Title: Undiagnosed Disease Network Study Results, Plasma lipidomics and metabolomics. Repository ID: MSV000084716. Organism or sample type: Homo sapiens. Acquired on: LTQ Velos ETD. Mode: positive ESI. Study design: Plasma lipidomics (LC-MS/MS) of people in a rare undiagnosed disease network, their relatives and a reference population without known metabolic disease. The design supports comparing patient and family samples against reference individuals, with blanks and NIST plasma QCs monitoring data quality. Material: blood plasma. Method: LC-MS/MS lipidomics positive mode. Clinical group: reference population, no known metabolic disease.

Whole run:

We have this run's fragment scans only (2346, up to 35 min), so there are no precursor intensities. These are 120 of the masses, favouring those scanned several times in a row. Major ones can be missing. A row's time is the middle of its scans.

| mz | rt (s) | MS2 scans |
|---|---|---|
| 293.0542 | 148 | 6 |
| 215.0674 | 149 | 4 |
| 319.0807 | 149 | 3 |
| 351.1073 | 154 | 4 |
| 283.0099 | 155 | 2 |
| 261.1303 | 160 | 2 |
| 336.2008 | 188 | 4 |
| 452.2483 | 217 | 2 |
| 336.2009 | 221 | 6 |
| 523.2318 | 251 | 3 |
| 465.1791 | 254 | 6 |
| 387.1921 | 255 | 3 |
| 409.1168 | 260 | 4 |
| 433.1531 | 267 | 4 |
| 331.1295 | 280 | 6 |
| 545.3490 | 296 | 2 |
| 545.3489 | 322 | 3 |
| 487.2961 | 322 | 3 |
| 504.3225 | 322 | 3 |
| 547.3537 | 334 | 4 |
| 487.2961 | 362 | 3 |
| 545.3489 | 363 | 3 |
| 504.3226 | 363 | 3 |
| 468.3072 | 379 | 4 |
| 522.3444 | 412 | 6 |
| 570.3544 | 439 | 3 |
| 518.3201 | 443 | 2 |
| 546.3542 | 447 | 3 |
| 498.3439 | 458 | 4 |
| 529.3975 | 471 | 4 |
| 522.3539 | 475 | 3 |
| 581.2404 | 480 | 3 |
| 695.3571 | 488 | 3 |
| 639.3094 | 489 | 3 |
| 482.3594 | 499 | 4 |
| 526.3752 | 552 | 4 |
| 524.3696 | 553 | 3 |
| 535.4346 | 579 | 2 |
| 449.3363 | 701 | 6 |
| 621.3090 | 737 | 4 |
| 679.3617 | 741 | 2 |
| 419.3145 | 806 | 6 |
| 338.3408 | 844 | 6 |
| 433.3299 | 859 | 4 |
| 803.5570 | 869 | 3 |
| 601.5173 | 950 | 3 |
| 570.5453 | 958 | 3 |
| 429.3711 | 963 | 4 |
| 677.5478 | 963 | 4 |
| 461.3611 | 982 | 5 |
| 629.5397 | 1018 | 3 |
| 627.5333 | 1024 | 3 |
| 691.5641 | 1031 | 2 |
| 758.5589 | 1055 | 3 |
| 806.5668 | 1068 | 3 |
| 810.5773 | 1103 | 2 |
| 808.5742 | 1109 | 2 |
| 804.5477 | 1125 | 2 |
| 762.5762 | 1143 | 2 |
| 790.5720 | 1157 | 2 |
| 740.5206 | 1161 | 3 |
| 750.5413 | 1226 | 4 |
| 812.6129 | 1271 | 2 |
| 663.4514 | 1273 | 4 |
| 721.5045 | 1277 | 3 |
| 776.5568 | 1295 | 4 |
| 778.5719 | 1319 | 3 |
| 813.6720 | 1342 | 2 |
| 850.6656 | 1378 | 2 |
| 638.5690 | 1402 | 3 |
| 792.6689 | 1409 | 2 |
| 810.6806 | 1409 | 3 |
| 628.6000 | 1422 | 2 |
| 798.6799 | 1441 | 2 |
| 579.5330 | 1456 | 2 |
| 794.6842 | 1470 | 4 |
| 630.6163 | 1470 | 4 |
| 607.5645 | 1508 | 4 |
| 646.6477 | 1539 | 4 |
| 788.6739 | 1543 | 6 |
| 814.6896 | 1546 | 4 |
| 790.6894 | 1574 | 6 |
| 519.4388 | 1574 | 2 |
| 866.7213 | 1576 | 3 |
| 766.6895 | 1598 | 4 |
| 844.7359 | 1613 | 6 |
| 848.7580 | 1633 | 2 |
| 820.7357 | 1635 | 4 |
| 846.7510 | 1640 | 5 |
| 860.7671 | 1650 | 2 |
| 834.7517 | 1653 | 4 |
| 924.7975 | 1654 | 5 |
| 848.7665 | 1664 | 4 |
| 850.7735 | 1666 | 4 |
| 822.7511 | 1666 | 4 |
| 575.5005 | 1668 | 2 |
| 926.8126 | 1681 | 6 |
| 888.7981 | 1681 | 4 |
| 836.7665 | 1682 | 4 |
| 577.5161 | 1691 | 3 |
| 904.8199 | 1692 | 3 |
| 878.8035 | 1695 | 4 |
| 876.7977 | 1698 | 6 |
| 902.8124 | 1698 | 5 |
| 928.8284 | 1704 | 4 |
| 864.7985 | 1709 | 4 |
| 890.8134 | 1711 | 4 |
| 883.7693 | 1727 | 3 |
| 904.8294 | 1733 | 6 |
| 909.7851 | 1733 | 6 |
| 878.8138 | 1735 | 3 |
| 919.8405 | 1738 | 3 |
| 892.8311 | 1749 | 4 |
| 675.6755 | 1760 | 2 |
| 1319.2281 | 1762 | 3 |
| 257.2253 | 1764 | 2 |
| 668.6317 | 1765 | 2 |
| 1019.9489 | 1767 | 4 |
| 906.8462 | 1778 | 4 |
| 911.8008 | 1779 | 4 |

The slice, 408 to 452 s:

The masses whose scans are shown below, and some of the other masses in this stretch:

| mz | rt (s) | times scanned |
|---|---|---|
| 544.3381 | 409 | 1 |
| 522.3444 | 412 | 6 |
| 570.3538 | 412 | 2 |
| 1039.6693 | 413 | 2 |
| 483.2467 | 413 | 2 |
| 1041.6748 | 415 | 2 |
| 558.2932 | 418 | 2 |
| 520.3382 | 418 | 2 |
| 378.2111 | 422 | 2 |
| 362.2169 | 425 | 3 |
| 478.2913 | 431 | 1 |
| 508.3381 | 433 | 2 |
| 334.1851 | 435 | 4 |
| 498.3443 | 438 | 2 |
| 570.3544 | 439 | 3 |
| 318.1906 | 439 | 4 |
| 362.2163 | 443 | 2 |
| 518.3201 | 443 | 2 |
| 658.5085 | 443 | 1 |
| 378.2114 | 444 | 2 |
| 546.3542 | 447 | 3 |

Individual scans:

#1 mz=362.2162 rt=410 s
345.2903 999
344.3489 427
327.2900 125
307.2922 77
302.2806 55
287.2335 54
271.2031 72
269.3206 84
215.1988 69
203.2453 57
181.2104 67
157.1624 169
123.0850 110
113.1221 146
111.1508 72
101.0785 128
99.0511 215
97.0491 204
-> Ion formula C17H32NO7+; adduct and structure open. A better scan would help confirm this.

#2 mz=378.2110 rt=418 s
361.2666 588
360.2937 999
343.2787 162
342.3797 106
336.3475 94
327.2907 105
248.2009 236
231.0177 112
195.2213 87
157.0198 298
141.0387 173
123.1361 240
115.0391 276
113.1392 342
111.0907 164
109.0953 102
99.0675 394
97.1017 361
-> Best ion formula, uncertain: C17H32NO8+. A better scan would help confirm this.

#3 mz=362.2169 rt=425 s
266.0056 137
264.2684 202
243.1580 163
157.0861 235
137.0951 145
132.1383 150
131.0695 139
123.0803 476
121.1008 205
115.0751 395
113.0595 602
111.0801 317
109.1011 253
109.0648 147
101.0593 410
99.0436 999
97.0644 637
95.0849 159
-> Likely formula C17H28O7 ([M+NH4]+, ion C17H32NO7+). (p = 0.78).
Annotated peaks:
- 243.1580 C13H23O4+ (C4H9NO3 lost)
- 157.0861 C8H13O3+
- 137.0951 C9H13O+
- 131.0695 C6H11O3+
- 123.0803 C8H11O+
- 121.1008 C9H13+
- 115.0751 C6H11O2+
- 113.0595 C6H9O2+
- 111.0801 C7H11O+
- 109.1011 C8H13+
- 109.0648 C7H9O+
- 101.0593 C5H9O2+
- 99.0436 C5H7O2+
- 97.0644 C6H9O+
- 95.0849 C7H11+

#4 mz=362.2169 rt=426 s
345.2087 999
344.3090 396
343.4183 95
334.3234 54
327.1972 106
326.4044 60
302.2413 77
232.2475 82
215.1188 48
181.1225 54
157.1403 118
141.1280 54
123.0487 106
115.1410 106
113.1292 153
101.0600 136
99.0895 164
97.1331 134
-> Ion formula C17H32NO7+; adduct and structure open. A better scan would help confirm this.

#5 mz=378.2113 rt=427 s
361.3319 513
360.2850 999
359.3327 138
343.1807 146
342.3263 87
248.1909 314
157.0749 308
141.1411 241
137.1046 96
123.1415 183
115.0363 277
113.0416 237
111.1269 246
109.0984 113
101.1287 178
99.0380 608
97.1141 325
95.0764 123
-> Best ion formula, uncertain: C17H32NO8+. A better scan would help confirm this.

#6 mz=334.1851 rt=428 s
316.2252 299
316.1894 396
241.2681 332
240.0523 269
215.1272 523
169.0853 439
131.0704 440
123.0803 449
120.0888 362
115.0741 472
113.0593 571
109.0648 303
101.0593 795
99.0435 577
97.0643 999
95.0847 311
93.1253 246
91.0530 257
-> Likely formula C15H24O7 ([M+NH4]+, ion C15H28NO7+). A better scan would help confirm this. (p = 0.75).
Annotated peaks:
- 215.1272 C11H19O4+ (C4H9NO3 lost)
- 169.0853 C9H13O3+ (C6H15NO4 lost)
- 131.0704 C6H11O3+
- 123.0803 C8H11O+
- 113.0593 C6H9O2+
- 109.0648 C7H9O+
- 101.0593 C5H9O2+
- 99.0435 C5H7O2+
- 97.0643 C6H9O+
- 95.0847 C7H11+

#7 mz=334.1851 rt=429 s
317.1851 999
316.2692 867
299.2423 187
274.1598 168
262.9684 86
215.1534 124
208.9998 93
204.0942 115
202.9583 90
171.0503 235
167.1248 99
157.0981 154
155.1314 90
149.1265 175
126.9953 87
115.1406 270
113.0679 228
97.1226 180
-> Ion formula C15H28NO7+; adduct and structure open. A better scan would help confirm this.

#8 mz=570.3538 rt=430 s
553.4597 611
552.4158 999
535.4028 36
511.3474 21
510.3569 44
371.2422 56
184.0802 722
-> Ion formula C30H53NO7P+; adduct and structure open. A better scan would help confirm this. Much of the strong signal is not assigned to this ion.

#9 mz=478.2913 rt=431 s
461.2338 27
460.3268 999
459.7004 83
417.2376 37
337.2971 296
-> Ion formula C23H45NO7P+; adduct and structure open. A better scan would help confirm this. Much of the strong signal is not assigned to this ion.

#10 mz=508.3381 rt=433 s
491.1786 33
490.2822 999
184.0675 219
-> Best ion formula, uncertain: C25H51NO7P+. Much of the strong signal is not assigned to this ion.

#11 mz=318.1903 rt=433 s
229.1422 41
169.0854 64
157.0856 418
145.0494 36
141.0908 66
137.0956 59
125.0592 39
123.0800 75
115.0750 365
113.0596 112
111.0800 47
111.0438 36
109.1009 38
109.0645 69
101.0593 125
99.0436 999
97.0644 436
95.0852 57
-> Ion formula C15H28NO6+; adduct and structure open. (p = 0.98).
Annotated peaks:
- 229.1422 C12H21O4+ (C3H7NO2 lost)
- 169.0854 C9H13O3+ (C6H15NO3 lost)
- 157.0856 C8H13O3+ (C7H15NO3 lost)
- 141.0908 C8H13O2+ (C7H15NO4 lost)
- 137.0956 C9H13O+ (C6H15NO5 lost)
- 123.0800 C8H11O+ (C7H17NO5 lost)
- 115.0750 C6H11O2+
- 113.0596 C6H9O2+
- 111.0800 C7H11O+
- 109.0645 C7H9O+
- 101.0593 C5H9O2+
- 99.0436 C5H7O2+
- 97.0644 C6H9O+
- 95.0852 C7H11+

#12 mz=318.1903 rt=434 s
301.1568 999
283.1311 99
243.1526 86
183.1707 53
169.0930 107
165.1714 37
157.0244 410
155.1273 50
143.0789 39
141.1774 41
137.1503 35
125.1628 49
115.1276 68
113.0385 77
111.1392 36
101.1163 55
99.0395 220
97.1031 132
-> Ion formula C15H28NO6+; adduct and structure open. A better scan would help confirm this. Much of the strong signal is not assigned to this ion.

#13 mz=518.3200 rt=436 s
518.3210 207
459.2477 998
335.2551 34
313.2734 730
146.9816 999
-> Tentatively the lipid LPC 16:0 (C24H50NO7P, [M+Na]+). (p = 0.64).
Annotated peaks:
- 518.3210 C24H50NNaO7P+ precursor
- 459.2477 C21H41NaO7P+ (C3H9N lost)
- 313.2734 C19H37O3+
- 146.9816 C2H5NaO4P+

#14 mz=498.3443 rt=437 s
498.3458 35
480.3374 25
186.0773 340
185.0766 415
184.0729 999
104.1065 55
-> Best ion formula, uncertain: C24H51NO7P+. What was isolated is the M+2 isotope of that ion. (p = 0.72)

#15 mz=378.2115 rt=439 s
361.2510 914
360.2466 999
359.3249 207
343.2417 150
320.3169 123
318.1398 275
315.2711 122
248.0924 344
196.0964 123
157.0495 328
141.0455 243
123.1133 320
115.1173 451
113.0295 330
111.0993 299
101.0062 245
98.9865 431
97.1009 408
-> Fragments with one fitting formula: 157.0495 C7H9O4+, 97.1009 C7H13+. Formula: undetermined. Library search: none.

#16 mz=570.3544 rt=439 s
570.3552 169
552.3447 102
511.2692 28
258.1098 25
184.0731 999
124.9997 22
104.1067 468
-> [M+H]+ of LPC 22:5, C30H52NO7P (rule-based lipid annotation).
Annotated peaks:
- 570.3552 C30H53NO7P+ precursor
- 552.3447 C30H51NO6P+ (H2O lost)
- 184.0731 C5H15NO4P+
- 104.1067 C5H14NO+

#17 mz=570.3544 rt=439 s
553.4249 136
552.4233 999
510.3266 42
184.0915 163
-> Ion formula C30H53NO7P+; adduct and structure open. A better scan would help confirm this. Much of the strong signal is not assigned to this ion.

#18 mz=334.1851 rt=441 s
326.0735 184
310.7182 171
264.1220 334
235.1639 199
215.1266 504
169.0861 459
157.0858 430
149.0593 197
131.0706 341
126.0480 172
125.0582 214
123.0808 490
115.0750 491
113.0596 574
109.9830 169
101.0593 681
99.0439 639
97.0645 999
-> Ion formula C15H28NO7+; adduct and structure open. A better scan would help confirm this. (p = 0.95).
Annotated peaks:
- 264.1220 C14H18NO4+
- 215.1266 C11H19O4+ (C4H9NO3 lost)
- 169.0861 C9H13O3+ (C6H15NO4 lost)
- 157.0858 C8H13O3+ (C7H15NO4 lost)
- 149.0593 C9H9O2+
- 131.0706 C6H11O3+
- 123.0808 C8H11O+
- 115.0750 C6H11O2+
- 113.0596 C6H9O2+
- 101.0593 C5H9O2+
- 99.0439 C5H7O2+
- 97.0645 C6H9O+

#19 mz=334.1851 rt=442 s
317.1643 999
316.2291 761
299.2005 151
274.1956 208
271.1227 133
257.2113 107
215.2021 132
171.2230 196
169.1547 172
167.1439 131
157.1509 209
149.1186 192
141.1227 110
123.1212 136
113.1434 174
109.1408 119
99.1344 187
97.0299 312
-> Ion formula C15H28NO7+; adduct and structure open. A better scan would help confirm this.

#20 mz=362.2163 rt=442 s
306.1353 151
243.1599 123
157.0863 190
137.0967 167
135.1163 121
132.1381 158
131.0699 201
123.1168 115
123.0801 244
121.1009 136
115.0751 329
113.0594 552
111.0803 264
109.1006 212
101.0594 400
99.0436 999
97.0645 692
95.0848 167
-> Likely formula C17H28O7 ([M+NH4]+, ion C17H32NO7+). (p = 0.78).
Annotated peaks:
- 157.0863 C8H13O3+
- 137.0967 C9H13O+
- 135.1163 C10H15+
- 131.0699 C6H11O3+
- 123.1168 C9H15+
- 123.0801 C8H11O+
- 121.1009 C9H13+
- 115.0751 C6H11O2+
- 113.0594 C6H9O2+
- 111.0803 C7H11O+
- 109.1006 C8H13+
- 101.0594 C5H9O2+
- 99.0436 C5H7O2+
- 97.0645 C6H9O+
- 95.0848 C7H11+

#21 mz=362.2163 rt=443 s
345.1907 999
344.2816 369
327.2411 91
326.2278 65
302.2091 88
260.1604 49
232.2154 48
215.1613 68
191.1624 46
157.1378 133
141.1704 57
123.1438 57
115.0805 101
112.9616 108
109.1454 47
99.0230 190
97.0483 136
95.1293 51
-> Likely formula C17H28O7 ([M+NH4]+, ion C17H32NO7+). A better scan would help confirm this. (p = 0.75).
Annotated peaks:
- 345.1907 C17H29O7+ (NH3 lost)

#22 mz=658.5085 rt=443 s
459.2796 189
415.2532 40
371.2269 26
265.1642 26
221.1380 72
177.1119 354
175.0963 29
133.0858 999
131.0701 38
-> Likely formula C33H68O11 ([M+NH4]+, ion C33H72NO11+). (p = 0.88).
Structure candidates for C33H68O11 [M+NH4]+, most likely first:
- CCCCCCCCCCCC(C)OCCOCCOCCOCCOCCOCCOCCOCCOCCOCCO 13%
- C13-Alcohol-10-ethoxylate, CCCCCCCCCCCCCOCCOCCOCCOCCOCCOCCOCCOCCOCCOCCO 11%
- other 76%
Annotated peaks:
- 459.2796 C20H43O11+ (C13H29N lost)
- 415.2532 C18H39O10+
- 221.1380 C10H21O5+
- 177.1119 C8H17O4+
- 133.0858 C6H13O3+

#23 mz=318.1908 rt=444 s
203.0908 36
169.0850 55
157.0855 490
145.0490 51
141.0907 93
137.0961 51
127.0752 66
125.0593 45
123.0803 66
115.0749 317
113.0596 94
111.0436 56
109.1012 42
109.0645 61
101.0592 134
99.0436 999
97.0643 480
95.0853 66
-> Likely formula C15H24O6 ([M+NH4]+, ion C15H28NO6+). (p = 0.93).
Annotated peaks:
- 169.0850 C9H13O3+ (C6H15NO3 lost)
- 157.0855 C8H13O3+ (C7H15NO3 lost)
- 145.0490 C6H9O4+ (C9H19NO2 lost)
- 141.0907 C8H13O2+ (C7H15NO4 lost)
- 137.0961 C9H13O+ (C6H15NO5 lost)
- 127.0752 C7H11O2+ (C8H17NO4 lost)
- 125.0593 C7H9O2+ (C8H19NO4 lost)
- 123.0803 C8H11O+ (C7H17NO5 lost)
- 115.0749 C6H11O2+
- 113.0596 C6H9O2+
- 111.0436 C6H7O2+
- 109.1012 C8H13+
- 109.0645 C7H9O+
- 101.0592 C5H9O2+
- 99.0436 C5H7O2+
- 97.0643 C6H9O+
- 95.0853 C7H11+

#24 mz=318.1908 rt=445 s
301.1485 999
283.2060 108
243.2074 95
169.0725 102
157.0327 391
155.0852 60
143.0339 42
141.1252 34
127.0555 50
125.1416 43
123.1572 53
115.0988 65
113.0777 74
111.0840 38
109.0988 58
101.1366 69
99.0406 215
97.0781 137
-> Ion formula C15H28NO6+; adduct and structure open. A better scan would help confirm this. Much of the strong signal is not assigned to this ion.

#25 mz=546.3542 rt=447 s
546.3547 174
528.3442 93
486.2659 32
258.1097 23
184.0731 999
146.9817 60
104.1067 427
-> Probably LPC 20:3, C28H52NO7P, as [M+H]+. (p = 0.72).
Annotated peaks:
- 546.3547 C28H53NO7P+ precursor
- 528.3442 C28H51NO6P+ (H2O lost)
- 184.0731 C5H15NO4P+
- 104.1067 C5H14NO+

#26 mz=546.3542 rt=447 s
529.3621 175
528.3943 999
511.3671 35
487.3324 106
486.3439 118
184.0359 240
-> Ion formula C28H53NO7P+; adduct and structure open. A better scan would help confirm this. Much of the strong signal is not assigned to this ion.

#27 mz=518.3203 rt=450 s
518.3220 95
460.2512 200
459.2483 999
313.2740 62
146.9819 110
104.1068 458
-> Lipid LPC 16:0 (C24H50NO7P, [M+Na]+); chains and positions are not fixed. (p = 0.96).
Annotated peaks:
- 518.3220 C24H50NNaO7P+ precursor
- 459.2483 C21H41NaO7P+ (C3H9N lost)
- 313.2740 C19H37O3+
- 146.9819 C2H5NaO4P+
- 104.1068 C5H14NO+

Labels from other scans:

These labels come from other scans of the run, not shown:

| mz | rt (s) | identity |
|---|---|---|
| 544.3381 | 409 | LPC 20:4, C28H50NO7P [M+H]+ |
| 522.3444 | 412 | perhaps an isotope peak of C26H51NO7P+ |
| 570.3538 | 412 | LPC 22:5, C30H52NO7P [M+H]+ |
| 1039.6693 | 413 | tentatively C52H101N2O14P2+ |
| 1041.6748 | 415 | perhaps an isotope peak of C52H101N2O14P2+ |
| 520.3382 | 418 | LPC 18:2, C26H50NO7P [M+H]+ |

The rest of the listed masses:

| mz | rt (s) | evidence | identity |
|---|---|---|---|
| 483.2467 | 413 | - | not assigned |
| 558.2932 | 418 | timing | probably [M+K]+ of the molecule that gives 520.3382 (LPC 18:2) |
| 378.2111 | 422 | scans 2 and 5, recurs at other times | tentatively C17H32NO8+ (perhaps background, or a peak's tail) |
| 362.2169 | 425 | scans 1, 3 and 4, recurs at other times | probably C17H28O7 [M+NH4]+ (perhaps background, or a peak's tail) |
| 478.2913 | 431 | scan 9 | probably C23H45NO7P+ (the spectrum may be mixed) |
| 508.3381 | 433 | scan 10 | tentatively C25H51NO7P+ (the spectrum may be mixed) |
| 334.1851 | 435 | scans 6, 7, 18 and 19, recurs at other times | probably C15H24O7 [M+NH4]+ (perhaps background, or a peak's tail) |
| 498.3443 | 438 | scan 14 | perhaps an isotope peak of C24H51NO7P+ |
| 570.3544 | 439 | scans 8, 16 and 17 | LPC 22:5, C30H52NO7P [M+H]+ |
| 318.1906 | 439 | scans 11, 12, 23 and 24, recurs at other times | probably C15H24O6 [M+NH4]+ (perhaps background, or a peak's tail) |
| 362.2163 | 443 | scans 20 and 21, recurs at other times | probably C17H28O7 [M+NH4]+ (perhaps background, or a peak's tail) |
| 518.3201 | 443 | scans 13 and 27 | LPC 16:0, C24H50NO7P [M+Na]+ |
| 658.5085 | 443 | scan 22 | probably C33H68O11 [M+NH4]+ |
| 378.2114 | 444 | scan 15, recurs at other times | not assigned (perhaps background, or a peak's tail) |
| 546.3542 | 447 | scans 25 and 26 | likely LPC 20:3, C28H52NO7P [M+H]+ |

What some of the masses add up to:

- At 418 s, 2 masses probably come from one molecule, LPC 18:2 (C26H50NO7P): 520.3382 [M+H]+ and 558.2932 [M+K]+.